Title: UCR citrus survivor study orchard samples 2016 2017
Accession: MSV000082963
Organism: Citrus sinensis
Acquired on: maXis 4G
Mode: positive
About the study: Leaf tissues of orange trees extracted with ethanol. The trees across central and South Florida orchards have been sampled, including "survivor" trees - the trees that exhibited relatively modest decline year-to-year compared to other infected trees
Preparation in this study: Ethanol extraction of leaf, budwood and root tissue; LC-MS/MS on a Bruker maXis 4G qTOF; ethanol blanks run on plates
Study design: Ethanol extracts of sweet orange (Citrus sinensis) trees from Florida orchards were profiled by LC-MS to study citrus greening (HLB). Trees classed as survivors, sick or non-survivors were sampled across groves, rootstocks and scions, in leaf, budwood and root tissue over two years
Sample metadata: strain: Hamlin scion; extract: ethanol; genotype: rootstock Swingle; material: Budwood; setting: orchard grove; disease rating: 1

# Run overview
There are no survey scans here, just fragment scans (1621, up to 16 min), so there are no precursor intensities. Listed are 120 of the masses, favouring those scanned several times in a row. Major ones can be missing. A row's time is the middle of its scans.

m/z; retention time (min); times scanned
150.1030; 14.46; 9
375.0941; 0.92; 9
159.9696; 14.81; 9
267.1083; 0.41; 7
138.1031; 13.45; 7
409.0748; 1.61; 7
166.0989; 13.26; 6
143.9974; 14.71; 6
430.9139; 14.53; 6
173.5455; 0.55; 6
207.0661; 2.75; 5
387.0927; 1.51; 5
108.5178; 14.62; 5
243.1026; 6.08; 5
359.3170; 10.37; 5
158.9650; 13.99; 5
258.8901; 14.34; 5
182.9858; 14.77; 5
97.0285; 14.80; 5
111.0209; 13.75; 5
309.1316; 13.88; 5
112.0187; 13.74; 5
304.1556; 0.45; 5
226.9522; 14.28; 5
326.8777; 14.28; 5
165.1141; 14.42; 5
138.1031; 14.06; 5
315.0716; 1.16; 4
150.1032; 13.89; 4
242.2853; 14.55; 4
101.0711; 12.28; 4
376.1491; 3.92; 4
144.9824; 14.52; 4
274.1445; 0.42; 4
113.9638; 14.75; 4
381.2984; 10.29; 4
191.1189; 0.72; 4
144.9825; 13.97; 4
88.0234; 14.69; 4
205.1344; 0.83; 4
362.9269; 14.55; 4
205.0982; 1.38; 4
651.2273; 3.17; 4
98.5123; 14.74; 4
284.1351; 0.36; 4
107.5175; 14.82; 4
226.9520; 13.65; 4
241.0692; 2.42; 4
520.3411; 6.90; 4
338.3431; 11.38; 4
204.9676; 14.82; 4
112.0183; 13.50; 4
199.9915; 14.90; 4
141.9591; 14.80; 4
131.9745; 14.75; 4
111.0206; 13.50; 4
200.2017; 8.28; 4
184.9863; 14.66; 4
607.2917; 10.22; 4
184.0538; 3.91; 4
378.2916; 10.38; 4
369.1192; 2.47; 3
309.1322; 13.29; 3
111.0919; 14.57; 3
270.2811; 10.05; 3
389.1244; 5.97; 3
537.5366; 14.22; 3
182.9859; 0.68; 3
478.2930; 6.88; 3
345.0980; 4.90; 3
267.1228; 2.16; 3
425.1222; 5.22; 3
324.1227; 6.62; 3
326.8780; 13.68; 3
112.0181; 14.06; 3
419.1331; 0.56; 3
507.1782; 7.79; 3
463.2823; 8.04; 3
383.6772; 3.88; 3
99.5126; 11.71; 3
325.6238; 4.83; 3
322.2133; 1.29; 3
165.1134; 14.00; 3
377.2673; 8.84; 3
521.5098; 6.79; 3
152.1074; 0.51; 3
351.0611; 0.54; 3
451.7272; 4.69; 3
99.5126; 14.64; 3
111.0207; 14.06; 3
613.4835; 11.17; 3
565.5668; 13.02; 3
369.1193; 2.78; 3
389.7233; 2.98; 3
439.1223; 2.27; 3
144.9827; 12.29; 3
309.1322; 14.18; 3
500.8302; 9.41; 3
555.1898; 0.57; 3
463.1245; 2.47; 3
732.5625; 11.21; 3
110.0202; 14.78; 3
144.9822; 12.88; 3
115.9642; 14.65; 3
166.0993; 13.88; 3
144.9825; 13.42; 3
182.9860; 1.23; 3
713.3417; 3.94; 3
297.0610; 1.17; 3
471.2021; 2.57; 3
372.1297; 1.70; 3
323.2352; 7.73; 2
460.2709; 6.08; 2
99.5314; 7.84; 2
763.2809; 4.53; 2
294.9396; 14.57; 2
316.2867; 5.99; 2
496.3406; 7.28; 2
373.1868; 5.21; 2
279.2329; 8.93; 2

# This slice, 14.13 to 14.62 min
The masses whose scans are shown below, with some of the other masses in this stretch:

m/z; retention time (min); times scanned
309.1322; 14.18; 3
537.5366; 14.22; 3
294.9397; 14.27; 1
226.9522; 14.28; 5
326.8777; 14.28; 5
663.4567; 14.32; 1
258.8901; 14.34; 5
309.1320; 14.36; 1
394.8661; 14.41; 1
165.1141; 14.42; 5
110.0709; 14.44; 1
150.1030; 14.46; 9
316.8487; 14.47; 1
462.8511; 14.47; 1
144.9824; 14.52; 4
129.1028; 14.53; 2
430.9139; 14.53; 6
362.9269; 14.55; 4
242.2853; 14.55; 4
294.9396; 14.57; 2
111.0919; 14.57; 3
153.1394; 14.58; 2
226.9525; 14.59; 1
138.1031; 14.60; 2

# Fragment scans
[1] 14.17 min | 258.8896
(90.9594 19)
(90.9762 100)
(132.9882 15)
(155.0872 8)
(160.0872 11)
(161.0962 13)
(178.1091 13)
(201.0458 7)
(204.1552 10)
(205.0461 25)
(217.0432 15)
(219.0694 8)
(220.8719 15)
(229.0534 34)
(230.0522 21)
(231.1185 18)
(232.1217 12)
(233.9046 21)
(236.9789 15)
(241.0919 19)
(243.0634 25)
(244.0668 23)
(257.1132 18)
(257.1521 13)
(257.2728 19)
Reads as salt cluster ion (CH5O4Cl2Na3K+). This scan alone may not settle the call. (p = 0.94)

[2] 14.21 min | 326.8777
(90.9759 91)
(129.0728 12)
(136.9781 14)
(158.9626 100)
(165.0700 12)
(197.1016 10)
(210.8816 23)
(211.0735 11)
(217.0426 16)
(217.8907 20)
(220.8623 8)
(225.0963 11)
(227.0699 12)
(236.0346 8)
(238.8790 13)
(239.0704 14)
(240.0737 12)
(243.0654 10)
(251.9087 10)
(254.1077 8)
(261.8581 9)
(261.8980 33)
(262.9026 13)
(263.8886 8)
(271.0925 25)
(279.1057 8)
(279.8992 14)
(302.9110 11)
Reads as salt cluster ion (C2H4O4Cl2F3Na3K+). This scan alone may not settle the call. (p = 0.93)

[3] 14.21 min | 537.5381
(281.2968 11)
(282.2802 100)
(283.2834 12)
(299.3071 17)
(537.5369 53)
[M+H]+ of C34H68N2O2; a weak lead is N-[2-(hexadecanoylamino)ethyl]hexadecanamide, CCCCCCCCCCCCCCCC(=O)NCCNC(=O)CCCCCCCCCCCCCCC or something close to it. (p = 0.68). Likely class: Fatty Acyls.
Fragment ions: 281.2968 C18H37N2+; 282.2802 C18H36NO+; 299.3071 C18H39N2O+; 537.5369 precursor

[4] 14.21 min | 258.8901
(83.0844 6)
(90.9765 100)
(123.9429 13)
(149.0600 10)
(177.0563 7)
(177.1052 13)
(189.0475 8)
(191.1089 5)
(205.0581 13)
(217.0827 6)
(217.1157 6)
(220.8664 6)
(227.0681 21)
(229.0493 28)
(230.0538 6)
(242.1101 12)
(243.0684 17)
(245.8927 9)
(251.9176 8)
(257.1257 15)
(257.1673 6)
Reads as salt cluster ion (CH5O4Cl2Na3K+). This scan alone may not settle the call. (p = 0.94)

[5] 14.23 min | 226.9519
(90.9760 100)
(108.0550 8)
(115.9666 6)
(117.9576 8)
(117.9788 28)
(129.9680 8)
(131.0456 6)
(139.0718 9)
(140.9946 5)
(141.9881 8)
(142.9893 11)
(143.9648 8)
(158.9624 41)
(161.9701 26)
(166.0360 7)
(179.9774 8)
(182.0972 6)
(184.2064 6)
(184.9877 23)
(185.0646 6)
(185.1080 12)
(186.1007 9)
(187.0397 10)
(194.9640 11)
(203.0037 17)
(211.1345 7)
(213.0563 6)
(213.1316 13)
Reads as salt cluster ion. This scan alone may not settle the call. (p = 0.78)

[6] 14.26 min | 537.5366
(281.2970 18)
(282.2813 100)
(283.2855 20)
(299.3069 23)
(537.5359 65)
Composition C34H69N2O2+; not identified further.

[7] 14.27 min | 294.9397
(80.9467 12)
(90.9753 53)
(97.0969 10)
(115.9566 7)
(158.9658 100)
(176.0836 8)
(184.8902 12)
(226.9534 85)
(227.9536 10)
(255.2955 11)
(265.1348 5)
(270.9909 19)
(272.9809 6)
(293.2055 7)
Reads as salt cluster ion. (p = 0.97)

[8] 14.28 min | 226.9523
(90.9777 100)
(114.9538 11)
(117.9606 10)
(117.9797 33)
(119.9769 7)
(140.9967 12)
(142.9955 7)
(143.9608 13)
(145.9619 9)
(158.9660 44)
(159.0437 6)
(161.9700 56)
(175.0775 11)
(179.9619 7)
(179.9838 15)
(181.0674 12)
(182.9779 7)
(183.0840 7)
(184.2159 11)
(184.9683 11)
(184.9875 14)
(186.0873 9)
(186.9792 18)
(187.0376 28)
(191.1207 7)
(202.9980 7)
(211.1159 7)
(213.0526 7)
Reads as salt cluster ion. (p = 0.80)

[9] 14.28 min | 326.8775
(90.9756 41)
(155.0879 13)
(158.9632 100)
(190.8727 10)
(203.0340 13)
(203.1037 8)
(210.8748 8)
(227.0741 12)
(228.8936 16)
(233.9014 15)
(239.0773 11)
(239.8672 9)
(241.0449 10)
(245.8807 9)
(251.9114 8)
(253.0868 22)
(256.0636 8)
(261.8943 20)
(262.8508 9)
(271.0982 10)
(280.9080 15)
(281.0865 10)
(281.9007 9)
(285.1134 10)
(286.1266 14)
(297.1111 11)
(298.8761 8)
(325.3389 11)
Reads as salt cluster ion (C2H4O4Cl2F3Na3K+). This scan alone may not settle the call. (p = 0.93)

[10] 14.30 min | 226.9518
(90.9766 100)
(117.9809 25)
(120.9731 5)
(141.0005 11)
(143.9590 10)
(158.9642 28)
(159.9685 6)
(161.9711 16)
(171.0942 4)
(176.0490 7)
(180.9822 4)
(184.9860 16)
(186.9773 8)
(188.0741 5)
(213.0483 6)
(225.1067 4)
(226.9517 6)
Reads as salt cluster ion. (p = 0.80)

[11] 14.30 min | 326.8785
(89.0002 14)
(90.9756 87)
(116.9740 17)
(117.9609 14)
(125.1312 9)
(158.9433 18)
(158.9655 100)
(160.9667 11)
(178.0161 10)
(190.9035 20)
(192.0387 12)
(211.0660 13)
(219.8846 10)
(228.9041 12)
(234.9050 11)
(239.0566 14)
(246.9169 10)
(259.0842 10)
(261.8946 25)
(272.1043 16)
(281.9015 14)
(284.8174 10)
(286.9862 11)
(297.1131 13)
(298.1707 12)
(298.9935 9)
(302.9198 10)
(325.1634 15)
Reads as salt cluster ion (C2H4O4Cl2F3Na3K+). This scan alone may not settle the call. (p = 0.92)

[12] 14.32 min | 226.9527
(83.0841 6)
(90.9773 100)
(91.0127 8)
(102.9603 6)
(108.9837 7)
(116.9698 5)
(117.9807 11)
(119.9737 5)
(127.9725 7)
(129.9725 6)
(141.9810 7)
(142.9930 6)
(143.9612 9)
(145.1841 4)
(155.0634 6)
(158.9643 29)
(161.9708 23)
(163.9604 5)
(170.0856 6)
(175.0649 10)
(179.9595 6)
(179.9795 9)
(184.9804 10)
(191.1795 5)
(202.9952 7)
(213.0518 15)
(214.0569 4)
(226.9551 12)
Reads as salt cluster ion. This scan alone may not settle the call. (p = 0.78)

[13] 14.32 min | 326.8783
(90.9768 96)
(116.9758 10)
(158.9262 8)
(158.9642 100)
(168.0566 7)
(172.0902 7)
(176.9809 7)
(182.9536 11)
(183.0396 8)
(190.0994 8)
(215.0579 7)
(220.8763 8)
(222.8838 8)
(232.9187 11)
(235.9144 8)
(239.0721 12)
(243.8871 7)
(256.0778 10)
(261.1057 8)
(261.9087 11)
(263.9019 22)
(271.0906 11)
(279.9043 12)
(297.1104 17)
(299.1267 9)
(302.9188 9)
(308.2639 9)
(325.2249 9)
Reads as salt cluster ion (C2H4O4Cl2F3Na3K+). This scan alone may not settle the call. (p = 0.92)

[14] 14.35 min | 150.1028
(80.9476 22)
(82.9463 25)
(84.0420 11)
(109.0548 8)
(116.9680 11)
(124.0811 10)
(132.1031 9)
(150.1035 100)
Tentative composition C8H12N3+. This scan alone may not settle the call.

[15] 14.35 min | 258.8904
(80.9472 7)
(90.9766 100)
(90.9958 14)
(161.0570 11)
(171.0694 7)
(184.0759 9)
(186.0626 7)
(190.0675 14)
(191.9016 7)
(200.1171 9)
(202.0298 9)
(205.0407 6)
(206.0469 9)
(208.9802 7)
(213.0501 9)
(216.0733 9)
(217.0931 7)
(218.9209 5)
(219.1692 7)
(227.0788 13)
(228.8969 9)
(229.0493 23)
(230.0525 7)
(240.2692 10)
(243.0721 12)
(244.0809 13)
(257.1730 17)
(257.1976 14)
Reads as inorganic or metal-containing ion. This scan alone may not settle the call. (p = 0.64)

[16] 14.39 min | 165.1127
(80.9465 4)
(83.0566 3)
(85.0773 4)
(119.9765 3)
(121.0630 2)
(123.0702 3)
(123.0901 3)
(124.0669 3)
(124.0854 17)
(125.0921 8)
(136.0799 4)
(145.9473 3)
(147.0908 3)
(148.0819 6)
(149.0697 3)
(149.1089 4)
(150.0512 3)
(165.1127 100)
Tentative composition C8H13N4+. This scan alone may not settle the call.

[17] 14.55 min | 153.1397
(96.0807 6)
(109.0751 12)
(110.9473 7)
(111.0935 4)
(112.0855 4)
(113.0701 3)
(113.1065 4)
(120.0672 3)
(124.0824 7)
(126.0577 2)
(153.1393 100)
Tentative composition C9H17N2+. This scan alone may not settle the call.

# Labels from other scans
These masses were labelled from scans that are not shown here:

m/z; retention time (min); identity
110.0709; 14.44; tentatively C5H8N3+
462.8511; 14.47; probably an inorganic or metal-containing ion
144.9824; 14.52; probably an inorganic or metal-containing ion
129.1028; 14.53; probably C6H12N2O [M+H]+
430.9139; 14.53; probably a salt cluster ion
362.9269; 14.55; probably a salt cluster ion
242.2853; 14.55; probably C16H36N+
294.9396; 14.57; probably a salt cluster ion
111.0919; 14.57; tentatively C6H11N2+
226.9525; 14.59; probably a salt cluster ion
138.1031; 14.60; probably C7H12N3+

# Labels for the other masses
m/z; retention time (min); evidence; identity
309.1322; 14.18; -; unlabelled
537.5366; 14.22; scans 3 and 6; tentatively N-[2-(hexadecanoylamino)ethyl]hexadecanamide or an isomer, C34H68N2O2 [M+H]+, usually a lab contaminant
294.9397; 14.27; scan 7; probably a salt cluster ion
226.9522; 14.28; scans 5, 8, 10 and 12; probably a salt cluster ion
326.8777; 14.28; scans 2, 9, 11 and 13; probably a salt cluster ion
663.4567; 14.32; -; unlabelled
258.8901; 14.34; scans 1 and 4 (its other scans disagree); probably a salt cluster ion
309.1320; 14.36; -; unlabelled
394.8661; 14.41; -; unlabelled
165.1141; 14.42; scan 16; tentatively C8H13N4+
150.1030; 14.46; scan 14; tentatively C8H12N3+
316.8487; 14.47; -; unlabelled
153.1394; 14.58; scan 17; tentatively C9H17N2+